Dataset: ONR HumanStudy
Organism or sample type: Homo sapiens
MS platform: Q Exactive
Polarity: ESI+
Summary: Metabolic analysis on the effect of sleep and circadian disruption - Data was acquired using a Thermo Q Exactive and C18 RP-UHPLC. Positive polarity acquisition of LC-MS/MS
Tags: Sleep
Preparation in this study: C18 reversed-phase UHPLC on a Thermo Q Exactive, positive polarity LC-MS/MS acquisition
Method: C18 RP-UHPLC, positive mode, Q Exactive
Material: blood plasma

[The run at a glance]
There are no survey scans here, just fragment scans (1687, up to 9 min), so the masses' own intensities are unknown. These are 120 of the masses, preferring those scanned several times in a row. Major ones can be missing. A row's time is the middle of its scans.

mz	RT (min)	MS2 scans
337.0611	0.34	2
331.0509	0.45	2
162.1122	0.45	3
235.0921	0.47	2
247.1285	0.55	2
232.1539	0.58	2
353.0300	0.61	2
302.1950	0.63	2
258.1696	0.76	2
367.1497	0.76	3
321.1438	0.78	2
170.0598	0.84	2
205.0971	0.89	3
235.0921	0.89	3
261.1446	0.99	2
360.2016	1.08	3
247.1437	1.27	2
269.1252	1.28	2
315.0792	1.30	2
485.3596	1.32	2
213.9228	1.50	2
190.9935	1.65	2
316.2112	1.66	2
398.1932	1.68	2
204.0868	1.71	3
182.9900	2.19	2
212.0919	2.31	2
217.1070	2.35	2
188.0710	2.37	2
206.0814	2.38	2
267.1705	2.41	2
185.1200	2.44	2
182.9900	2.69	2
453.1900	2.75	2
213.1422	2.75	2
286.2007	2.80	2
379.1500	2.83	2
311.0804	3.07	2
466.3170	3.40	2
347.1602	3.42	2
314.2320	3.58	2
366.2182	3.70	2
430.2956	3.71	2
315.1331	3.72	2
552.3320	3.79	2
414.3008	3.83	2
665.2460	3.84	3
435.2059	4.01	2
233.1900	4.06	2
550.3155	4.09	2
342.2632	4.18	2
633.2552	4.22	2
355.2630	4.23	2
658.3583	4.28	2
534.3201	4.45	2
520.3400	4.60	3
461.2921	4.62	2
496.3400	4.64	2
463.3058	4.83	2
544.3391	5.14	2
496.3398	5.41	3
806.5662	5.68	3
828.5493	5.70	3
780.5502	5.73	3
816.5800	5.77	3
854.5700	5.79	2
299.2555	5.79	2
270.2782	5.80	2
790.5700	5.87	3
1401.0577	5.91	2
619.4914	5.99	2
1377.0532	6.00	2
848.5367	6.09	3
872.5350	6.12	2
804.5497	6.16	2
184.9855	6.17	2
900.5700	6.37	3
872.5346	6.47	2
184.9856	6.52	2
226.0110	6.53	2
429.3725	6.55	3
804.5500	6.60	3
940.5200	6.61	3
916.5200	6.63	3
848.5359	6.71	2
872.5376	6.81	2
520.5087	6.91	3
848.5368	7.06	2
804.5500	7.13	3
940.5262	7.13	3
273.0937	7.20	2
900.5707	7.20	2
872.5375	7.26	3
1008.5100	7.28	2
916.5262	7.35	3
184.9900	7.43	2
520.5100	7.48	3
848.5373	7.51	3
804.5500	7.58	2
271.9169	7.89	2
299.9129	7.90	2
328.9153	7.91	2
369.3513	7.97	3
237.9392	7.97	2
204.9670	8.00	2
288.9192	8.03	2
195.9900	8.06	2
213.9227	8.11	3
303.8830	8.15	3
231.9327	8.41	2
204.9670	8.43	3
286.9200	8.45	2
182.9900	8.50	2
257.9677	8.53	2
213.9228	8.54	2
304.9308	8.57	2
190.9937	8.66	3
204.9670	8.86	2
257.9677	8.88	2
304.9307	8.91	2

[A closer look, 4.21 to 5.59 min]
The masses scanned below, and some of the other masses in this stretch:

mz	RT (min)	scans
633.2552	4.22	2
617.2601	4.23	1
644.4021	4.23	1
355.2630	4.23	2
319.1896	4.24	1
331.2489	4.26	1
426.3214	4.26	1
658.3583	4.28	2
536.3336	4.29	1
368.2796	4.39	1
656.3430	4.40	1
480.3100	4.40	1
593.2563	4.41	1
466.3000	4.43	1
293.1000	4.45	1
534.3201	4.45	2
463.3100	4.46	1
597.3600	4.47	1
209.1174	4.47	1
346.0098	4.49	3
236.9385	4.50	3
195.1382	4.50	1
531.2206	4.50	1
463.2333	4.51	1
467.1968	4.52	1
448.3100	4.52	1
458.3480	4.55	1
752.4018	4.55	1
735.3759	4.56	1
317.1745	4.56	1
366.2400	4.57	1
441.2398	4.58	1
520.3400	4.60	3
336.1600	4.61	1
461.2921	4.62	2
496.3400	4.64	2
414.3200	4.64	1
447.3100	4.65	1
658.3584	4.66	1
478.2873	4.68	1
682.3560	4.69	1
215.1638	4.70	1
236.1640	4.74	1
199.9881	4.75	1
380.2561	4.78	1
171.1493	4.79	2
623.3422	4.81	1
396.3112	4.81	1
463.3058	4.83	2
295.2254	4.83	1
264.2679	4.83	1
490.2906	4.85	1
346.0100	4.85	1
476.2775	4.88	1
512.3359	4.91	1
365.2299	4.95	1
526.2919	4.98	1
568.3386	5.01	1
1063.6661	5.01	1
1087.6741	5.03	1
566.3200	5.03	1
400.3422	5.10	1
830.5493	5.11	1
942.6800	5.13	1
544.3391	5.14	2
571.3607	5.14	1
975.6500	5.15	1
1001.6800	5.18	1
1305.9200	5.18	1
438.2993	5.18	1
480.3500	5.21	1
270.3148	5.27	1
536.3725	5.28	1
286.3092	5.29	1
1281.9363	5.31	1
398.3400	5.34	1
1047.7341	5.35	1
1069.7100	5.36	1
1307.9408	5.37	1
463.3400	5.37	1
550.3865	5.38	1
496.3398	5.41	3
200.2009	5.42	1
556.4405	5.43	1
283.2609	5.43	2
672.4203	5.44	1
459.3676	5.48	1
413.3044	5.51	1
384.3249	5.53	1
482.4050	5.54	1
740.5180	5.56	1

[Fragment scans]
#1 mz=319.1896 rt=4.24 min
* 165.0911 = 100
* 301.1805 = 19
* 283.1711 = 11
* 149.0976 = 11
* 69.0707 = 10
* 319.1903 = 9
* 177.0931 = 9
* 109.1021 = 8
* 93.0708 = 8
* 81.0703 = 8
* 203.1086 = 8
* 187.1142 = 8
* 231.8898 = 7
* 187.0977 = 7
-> C19H27O4+; most likely C19H26O4 as [M+H]+. No structure assigned. A better scan would help confirm this.
Ranked candidates for C19H26O4 [M+H]+:
0.10 Cc1c(C)c2c(c(C)c1O)C=CC(C)(CCCC(C)C(=O)O)O2 (in silico)
0.90 not listed
Annotated peaks:
69.0707 C5H9+
81.0703 C6H9+
93.0708 C7H9+
109.1021 C8H13+
165.0911 C10H13O2+
301.1805 C19H25O3+ (loss of H2O)
319.1903 precursor

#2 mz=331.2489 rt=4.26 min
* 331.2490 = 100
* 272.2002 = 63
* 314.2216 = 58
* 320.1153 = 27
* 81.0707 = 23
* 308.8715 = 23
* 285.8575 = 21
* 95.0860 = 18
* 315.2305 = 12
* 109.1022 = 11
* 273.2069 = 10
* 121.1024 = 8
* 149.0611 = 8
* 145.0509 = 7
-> Ion formula probably C18H35O5+. A better scan would help confirm this.

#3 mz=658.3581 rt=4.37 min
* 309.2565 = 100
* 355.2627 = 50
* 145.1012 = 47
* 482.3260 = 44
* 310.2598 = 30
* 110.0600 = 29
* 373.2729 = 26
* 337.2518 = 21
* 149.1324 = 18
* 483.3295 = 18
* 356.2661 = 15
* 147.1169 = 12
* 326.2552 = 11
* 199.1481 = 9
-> C36H52NO10+; most likely C36H51NO10 as [M+H]+. No structure assigned.
Ranked candidates for C36H51NO10 [M+H]+:
0.17 CC(CCC(=O)Nc1ccc(OC2OC(C(=O)O)C(O)C(O)C2O)cc1)C1CCC2C3CCC4CC(O)CCC4(C)C3CC(=O)C12C (in silico)
0.83 not listed
Annotated peaks:
110.0600 C6H8NO+
145.1012 C11H13+
147.1169 C11H15+
149.1324 C11H17+
199.1481 C15H19+
309.2565 C23H33+
337.2518 C24H33O+
355.2627 C24H35O2+
373.2729 C24H37O3+
482.3260 C30H44NO4+

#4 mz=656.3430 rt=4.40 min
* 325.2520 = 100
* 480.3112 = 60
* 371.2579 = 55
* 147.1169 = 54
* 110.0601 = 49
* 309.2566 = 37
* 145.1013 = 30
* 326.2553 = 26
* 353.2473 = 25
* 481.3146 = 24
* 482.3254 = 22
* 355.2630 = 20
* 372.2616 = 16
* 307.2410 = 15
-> Precursor loses C6H8O6 to 480.3112. Small ions: 147.1169 C11H15+, 145.1013 C11H13+. Ranked ion formulas (unconfirmed): C36H50NO10+, score 0.32. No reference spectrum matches.

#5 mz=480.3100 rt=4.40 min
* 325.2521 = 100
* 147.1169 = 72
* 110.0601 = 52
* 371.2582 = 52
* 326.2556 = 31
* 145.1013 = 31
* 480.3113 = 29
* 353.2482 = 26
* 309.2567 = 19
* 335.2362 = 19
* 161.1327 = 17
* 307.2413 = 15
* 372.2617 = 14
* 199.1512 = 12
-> C30H42NO4+; most likely C30H41NO4 as [M+H]+. No structure assigned.
Ranked candidates for C30H41NO4 [M+H]+:
0.09 CC(CCC(=O)Nc1ccc(O)cc1)C1CCC2C3CCC4CC(=O)CCC4(C)C3CC(=O)C12C (in silico)
0.06 CC(CCC(=O)Nc1ccccc1O)C1CCC2C3CCC4CC(=O)CCC4(C)C3CC(=O)C12C (in silico)
0.85 not listed
Annotated peaks:
110.0601 C6H8NO+
145.1013 C11H13+
147.1169 C11H15+
161.1327 C12H17+
307.2413 C23H31+
309.2567 C23H33+
325.2521 C23H33O+
335.2362 C24H31O+
353.2482 C24H33O2+
371.2582 C24H35O3+
480.3113 precursor

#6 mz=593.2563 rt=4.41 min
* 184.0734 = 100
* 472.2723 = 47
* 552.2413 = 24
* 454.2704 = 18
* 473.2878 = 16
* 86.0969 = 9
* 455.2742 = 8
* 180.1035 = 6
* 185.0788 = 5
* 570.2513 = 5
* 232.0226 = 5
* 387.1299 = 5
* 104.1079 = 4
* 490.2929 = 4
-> Ranked ion formulas (unconfirmed): C30H42KN4O4S+, score 0.59; C33H36F3N4OS+, score 0.11. Top candidate: [M+K]+ of C30H42N4O4S. Assuming C30H42KN4O4S+: peaks explained: 472.2723 C28H39KN3O+, 387.1299 C22H24KN2S+, 104.1079 C5H14NO+, 86.0969 C5H12N+. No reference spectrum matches.

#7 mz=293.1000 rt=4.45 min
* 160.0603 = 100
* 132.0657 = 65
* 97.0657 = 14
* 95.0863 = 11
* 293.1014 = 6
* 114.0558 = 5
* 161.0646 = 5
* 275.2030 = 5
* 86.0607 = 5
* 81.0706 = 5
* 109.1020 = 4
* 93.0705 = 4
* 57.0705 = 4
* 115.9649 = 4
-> [M+H]+ of C10H16N2O8, probably EDTA, O=C(O)CN(CCN(CC(=O)O)CC(=O)O)CC(=O)O. Class: Carboxylic acids and derivatives.
Ranked candidates for C10H16N2O8 [M+H]+:
0.72 EDTA, O=C(O)CN(CCN(CC(=O)O)CC(=O)O)CC(=O)O
0.28 not listed
Annotated peaks:
57.0705 C4H9+
81.0706 C6H9+
86.0607 C4H8NO+
93.0705 C7H9+
95.0863 C7H11+
97.0657 C6H9O+
109.1020 C8H13+
114.0558 C5H8NO2+
132.0657 C5H10NO3+
160.0603 C6H10NO4+

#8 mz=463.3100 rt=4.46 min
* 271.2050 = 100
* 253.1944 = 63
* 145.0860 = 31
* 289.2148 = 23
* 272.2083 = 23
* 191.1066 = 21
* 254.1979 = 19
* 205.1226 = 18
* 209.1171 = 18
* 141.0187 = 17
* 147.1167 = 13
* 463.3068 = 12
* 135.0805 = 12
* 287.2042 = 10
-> Small ions: 147.1167 C11H15+, 145.0860 C7H13O3+, 141.0187 C6H5O4+. No confident formula. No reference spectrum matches.

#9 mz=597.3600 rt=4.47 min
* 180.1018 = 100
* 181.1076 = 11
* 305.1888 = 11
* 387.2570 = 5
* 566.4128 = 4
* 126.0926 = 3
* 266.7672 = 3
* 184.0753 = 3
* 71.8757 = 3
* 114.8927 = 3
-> Tentatively Stercobilinogen, CCC1C(=O)NC(Cc2[nH]c(Cc3[nH]c(CC4NC(=O)C(C)C4CC)c(C)c3CCC(=O)O)c(CCC(=O)O)c2C)C1C (C33H48N4O6, [M+H]+). Class: Tetrapyrroles and derivatives.
Ranked candidates for C33H48N4O6 [M+H]+:
0.70 Stercobilinogen, CCC1C(=O)NC(Cc2[nH]c(Cc3[nH]c(CC4NC(=O)C(C)C4CC)c(C)c3CCC(=O)O)c(CCC(=O)O)c2C)C1C
0.30 not listed
Annotated peaks:
180.1018 C10H14NO2+
305.1888 C22H25O+

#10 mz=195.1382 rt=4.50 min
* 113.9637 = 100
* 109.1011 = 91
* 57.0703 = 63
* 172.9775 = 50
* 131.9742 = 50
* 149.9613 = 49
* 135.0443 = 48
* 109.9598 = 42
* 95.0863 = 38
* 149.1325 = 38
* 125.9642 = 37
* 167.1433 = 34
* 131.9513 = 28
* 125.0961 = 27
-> The ion is C12H19O2+.

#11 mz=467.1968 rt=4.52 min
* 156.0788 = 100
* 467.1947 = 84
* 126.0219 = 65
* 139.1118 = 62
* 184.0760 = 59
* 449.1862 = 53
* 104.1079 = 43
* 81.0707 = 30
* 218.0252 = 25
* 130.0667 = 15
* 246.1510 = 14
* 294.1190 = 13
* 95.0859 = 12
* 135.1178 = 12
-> Precursor loses H2O to 449.1862. Small ions: 104.1079 C5H14NO+, 95.0859 C7H11+, 81.0707 C6H9+. Often a marker: 104.1079 (choline); isomers are possible. No confident formula. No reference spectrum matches.

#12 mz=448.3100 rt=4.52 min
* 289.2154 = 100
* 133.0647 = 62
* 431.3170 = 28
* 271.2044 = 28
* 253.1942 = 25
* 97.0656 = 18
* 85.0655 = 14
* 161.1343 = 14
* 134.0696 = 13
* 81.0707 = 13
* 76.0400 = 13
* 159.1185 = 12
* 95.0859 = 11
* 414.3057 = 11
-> Small ions: 97.0656 C6H9O+, 95.0859 C7H11+, 85.0655 C5H9O+, 81.0707 C6H9+, 76.0400 C2H6NO2+. No confident formula. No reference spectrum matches.

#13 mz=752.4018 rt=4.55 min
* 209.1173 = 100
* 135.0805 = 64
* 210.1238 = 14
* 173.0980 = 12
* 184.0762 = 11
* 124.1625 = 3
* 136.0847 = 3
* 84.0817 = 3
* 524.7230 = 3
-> C42H58NO11+; most likely C42H54O11 as [M+NH4]+. No structure assigned. Class: Benzene and substituted derivatives.
Ranked candidates for C42H54O11 [M+NH4]+:
0.15 CC(C)(c1ccc(OCC(O)CO)cc1)c1ccc(OCC(O)COCC(O)COc2ccc(C(C)(C)c3ccc(OCC(O)CO)cc3)cc2)cc1 (in silico)
0.07 CC(C)(c1ccc(OCC(O)CO)cc1)c1ccc(OCC(O)COC(CO)COc2ccc(C(C)(C)c3ccc(OCC(O)CO)cc3)cc2)cc1
0.78 not listed
Annotated peaks:
135.0805 C9H11O+
184.0762 C12H10NO+
209.1173 C12H17O3+
210.1238 C12H18O3+•

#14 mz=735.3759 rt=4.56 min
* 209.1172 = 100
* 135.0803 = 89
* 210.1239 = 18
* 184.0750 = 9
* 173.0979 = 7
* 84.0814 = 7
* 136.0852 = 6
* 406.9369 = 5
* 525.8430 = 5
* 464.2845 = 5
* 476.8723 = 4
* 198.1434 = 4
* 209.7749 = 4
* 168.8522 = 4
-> Appears at about the same time as scan 13, and together they fit one molecule, C42H54O11, as [M+NH4]+ there and [M+H]+ here. The ion is then C42H55O11+.
Annotated peaks:
135.0803 C9H11O+
209.1172 C12H17O3+
210.1239 C12H18O3+•

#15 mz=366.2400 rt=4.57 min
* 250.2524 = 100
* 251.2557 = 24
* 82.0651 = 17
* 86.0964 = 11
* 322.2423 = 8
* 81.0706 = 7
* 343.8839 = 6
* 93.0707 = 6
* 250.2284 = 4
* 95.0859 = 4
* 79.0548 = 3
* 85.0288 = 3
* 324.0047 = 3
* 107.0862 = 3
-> C17H37NO5P+; most likely C17H36NO5P as [M+H]+. No structure assigned.

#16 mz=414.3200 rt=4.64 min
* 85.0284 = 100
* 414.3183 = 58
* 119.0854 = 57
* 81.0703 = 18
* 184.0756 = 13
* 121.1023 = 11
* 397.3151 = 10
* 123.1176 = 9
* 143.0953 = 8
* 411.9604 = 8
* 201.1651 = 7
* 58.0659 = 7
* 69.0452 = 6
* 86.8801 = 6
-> Ion formula probably C23H44NO5+.
Annotated peaks:
58.0659 C3H8N+
81.0703 C6H9+
85.0284 C4H5O2+
119.0854 C9H11+
123.1176 C9H15+
414.3183 precursor

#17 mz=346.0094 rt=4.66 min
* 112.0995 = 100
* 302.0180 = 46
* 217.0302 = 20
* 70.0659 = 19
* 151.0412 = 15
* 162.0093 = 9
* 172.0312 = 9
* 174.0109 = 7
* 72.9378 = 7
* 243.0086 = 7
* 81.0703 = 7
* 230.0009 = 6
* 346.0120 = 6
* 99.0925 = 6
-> Small ions: 99.0925 C5H11N2+, 81.0703 C6H9+, 70.0659 C4H8N+. Often a marker: 70.0659 (proline immonium); isomers are possible. No confident formula. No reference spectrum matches.

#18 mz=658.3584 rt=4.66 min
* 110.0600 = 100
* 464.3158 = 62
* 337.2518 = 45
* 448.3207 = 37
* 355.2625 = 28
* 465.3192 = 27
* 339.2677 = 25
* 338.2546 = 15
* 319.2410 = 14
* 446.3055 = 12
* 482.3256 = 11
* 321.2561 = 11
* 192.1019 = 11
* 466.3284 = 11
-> Precursor loses C6H8O6 to 482.3256. Ranked ion formulas (unconfirmed): C36H52NO10+, score 0.38. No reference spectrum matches.

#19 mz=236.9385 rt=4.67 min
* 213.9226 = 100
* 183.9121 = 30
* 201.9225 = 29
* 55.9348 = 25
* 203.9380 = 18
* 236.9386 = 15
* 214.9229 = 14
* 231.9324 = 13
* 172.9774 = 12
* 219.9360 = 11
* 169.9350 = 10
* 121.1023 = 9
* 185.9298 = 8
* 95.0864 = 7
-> Reads as inorganic or metal-containing ion.

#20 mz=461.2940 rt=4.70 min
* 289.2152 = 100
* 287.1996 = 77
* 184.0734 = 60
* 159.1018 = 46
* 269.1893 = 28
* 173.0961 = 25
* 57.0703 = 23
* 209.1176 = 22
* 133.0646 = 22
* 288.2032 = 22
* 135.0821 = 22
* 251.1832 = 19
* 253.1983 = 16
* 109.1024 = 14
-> Small ions: 159.1018 C8H15O3+, 57.0703 C4H9+. No confident formula. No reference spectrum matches.

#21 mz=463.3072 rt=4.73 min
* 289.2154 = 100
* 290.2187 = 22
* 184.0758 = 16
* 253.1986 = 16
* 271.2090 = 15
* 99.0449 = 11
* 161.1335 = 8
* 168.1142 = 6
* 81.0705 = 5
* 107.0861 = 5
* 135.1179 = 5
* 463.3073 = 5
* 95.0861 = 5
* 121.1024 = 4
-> C27H43O6+; most likely C27H42O6 as [M+H]+. No structure assigned.
Ranked candidates for C27H42O6 [M+H]+:
0.05 CC1C2C(CC3C4CCC5CC(O)C(O)CC5(C)C4CCC32C)OC12CCC(C(=O)O)CO2 (in silico)
0.05 CC1C2C(CC3C4CC(O)C5CC(O)CCC5(C)C4CCC32C)OC12CCC(C(=O)O)CO2 (in silico)
0.90 not listed
Annotated peaks:
81.0705 C6H9+
95.0861 C7H11+
99.0449 C5H7O2+
107.0861 C8H11+
289.2154 C19H29O2+
463.3073 precursor

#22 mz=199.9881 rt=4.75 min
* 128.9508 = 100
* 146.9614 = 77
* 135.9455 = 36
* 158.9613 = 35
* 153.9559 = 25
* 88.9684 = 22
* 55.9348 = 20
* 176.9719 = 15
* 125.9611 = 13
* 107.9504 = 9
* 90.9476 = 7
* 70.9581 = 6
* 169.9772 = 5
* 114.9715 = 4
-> Reads as inorganic or metal-containing ion.

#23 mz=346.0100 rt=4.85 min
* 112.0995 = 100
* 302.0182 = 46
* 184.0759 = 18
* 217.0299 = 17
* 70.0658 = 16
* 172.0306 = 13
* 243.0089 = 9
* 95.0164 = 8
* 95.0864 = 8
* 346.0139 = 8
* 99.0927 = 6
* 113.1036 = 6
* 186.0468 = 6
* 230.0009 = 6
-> Reads as metal adduct ion.

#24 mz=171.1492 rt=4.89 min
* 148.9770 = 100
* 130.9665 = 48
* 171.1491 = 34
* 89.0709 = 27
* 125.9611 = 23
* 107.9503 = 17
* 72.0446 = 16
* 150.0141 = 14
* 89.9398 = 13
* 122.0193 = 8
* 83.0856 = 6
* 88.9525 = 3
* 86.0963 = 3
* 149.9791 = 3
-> Ion formula probably C9H19N2O+. Some main peaks are unassigned, so the spectrum may be mixed.

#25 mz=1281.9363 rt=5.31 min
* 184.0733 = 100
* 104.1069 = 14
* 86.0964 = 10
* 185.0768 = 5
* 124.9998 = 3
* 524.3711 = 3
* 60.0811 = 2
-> Small ions: 104.1069 C5H14NO+, 86.0964 C5H12N+. No confident formula. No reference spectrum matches.

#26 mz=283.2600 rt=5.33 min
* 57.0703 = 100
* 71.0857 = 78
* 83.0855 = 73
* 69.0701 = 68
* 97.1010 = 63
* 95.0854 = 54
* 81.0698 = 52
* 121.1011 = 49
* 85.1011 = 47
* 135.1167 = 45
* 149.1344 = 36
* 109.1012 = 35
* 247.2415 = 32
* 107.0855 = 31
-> Small ions: 83.0855 C6H11+, 81.0698 C6H9+, 71.0857 C5H11+, 69.0701 C5H9+, 57.0703 C4H9+. No confident formula. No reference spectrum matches.

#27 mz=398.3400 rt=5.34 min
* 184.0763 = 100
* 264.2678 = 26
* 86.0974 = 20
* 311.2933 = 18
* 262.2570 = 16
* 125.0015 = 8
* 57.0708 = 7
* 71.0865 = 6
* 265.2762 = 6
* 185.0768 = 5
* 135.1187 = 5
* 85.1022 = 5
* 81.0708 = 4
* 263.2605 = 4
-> Small ions: 86.0974 C5H12N+, 71.0865 C5H11+, 57.0708 C4H9+. Often a marker: 86.0974 (leucine or isoleucine immonium); isomers are possible. Ranked ion formulas (unconfirmed): C27H44NO+, score 0.30. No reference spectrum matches.

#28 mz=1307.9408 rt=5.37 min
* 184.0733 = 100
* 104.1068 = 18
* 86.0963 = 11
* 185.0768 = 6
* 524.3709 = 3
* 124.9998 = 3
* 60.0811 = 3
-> Small ions: 104.1068 C5H14NO+, 86.0963 C5H12N+. Often a marker: 104.1068 (choline); isomers are possible. No confident formula. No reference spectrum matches.

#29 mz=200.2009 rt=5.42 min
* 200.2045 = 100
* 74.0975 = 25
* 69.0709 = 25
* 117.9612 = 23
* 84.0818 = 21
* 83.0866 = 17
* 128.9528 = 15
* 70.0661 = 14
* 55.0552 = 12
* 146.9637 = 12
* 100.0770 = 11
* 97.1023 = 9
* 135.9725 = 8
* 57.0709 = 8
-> Small ions: 70.0661 C4H8N+. Often a marker: 70.0661 (proline immonium); isomers are possible. No confident formula. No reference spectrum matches.

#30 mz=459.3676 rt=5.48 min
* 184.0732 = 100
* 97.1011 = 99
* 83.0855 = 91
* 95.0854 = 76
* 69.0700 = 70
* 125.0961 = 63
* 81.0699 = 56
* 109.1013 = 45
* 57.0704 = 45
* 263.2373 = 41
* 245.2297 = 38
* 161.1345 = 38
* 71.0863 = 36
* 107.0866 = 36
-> Small ions: 109.1013 C8H13+, 97.1011 C7H13+, 95.0854 C7H11+, 83.0855 C6H11+, 81.0699 C6H9+, 71.0863 C5H11+, 69.0700 C5H9+, 57.0704 C4H9+. No confident formula. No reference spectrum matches.

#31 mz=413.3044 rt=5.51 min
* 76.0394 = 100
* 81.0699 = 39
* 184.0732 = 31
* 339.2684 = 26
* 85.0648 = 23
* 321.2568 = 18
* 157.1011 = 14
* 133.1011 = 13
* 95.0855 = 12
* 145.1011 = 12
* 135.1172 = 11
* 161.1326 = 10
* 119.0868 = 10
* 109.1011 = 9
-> Small ions: 161.1326 C12H17+, 157.1011 C12H13+, 145.1011 C11H13+, 135.1172 C10H15+, 133.1011 C10H13+, 109.1011 C8H13+, 95.0855 C7H11+, 81.0699 C6H9+, 76.0394 C2H6NO2+. No confident formula. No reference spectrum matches.

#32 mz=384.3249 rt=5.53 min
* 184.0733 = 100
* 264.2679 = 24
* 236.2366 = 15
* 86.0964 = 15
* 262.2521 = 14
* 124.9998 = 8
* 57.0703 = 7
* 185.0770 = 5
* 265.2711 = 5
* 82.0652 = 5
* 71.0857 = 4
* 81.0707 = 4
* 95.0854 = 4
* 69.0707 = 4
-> Small ions: 86.0964 C5H12N+, 82.0652 C5H8N+, 57.0703 C4H9+. No confident formula. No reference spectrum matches.

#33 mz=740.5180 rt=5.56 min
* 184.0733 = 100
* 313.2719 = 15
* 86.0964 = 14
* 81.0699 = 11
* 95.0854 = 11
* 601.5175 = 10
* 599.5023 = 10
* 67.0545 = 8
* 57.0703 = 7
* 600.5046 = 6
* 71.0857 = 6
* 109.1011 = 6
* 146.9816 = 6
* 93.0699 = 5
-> Ion formula probably C41H75NO8P+. A better scan would help confirm this.
Annotated peaks:
57.0703 C4H9+
67.0545 C5H7+
71.0857 C5H11+
81.0699 C6H9+
86.0964 C5H12N+
93.0699 C7H9+
95.0854 C7H11+
109.1011 C8H13+
184.0733 C5H15NO4P+
313.2719 C19H37O3+
599.5023 C39H67O4+
601.5175 C39H69O4+

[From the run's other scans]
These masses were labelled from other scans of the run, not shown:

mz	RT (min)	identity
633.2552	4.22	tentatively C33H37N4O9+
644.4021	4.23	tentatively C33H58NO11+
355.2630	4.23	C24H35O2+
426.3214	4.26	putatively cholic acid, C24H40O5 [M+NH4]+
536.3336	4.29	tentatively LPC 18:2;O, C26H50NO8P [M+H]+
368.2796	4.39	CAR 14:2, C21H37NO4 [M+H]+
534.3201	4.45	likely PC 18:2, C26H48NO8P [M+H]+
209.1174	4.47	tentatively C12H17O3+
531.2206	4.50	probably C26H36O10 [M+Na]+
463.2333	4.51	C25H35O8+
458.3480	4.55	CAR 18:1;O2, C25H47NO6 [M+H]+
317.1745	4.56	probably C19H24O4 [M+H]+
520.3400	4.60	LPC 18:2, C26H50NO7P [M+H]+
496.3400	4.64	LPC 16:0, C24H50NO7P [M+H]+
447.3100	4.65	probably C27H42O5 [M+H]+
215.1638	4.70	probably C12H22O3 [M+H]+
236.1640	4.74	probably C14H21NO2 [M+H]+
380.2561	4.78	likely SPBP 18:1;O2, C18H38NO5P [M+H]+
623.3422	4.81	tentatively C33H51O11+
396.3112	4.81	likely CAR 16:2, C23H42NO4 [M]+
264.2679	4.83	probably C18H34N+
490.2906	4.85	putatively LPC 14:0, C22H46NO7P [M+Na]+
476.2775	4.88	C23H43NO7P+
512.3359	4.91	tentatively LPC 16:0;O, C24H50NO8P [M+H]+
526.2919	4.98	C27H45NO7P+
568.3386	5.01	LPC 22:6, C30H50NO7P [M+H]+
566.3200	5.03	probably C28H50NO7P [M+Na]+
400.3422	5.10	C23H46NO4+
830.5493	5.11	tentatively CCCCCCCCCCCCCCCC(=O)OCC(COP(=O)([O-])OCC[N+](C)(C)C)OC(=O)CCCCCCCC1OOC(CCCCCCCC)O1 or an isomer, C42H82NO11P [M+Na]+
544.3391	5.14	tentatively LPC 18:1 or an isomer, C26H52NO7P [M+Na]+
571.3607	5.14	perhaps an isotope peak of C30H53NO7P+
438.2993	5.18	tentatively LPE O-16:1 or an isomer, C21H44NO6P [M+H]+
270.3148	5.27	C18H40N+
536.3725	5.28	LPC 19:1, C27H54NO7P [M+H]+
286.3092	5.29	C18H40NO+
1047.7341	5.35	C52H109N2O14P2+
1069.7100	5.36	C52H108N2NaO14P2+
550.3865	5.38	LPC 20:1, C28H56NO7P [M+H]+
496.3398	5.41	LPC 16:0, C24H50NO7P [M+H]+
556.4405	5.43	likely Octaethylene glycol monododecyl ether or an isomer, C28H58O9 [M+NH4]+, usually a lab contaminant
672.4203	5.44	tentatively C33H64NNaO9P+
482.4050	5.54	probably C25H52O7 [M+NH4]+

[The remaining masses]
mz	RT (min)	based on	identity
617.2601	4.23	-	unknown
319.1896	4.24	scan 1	probably C19H26O4 [M+H]+
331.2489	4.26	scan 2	tentatively C18H35O5+
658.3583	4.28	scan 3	probably C36H51NO10 [M+H]+
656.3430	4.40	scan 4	unknown
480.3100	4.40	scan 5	probably C30H41NO4 [M+H]+
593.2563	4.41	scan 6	unknown
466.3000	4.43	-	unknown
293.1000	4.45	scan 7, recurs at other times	likely EDTA, C10H16N2O8 [M+H]+, usually a lab contaminant (perhaps background, or a peak's tail)
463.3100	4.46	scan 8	unknown
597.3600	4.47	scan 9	tentatively Stercobilinogen, C33H48N4O6 [M+H]+
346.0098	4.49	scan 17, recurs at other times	unknown (perhaps background, or a peak's tail)
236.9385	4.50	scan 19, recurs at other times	probably an inorganic or metal-containing ion (perhaps background, or a peak's tail)
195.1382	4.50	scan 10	probably C12H19O2+
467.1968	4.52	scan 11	unknown
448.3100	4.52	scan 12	unknown
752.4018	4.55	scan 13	probably C42H54O11 [M+NH4]+
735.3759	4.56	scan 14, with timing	probably [M+H]+ of the molecule that gives 752.4018 (C42H54O11)
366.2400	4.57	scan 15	probably C17H36NO5P [M+H]+
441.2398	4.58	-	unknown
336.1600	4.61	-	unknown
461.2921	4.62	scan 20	unknown
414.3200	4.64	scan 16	tentatively C23H44NO5+
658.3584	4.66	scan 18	unknown
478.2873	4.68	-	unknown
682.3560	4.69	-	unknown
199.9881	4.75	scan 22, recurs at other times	probably an inorganic or metal-containing ion (perhaps background, or a peak's tail)
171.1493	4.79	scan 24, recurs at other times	tentatively C9H19N2O+ (the spectrum may be mixed) (perhaps background, or a peak's tail)
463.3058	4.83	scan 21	probably C27H42O6 [M+H]+
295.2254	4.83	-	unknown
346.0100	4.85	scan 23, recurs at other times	probably a metal adduct ion (perhaps background, or a peak's tail)
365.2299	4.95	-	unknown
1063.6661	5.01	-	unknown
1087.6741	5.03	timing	probably [2M+H]+ of the molecule that gives 566.3200 (C28H50NO7P)
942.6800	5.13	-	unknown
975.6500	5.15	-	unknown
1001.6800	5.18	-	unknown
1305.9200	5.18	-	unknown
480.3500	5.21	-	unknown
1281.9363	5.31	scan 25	unknown
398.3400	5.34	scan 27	unknown
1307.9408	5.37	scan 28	unknown
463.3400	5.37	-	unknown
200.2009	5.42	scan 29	unknown
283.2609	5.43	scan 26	unknown
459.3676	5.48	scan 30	unknown
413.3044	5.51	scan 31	unknown
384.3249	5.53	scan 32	unknown
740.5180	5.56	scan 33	tentatively C41H75NO8P+

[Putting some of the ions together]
- At 4.55 min, 2 masses probably come from one molecule, C42H54O11: 752.4018 [M+NH4]+ and 735.3759 [M+H]+.
- At 5.03 min, 2 masses probably come from one molecule, C28H50NO7P: 566.3200 [M+Na]+ and 1087.6741 [2M+H]+.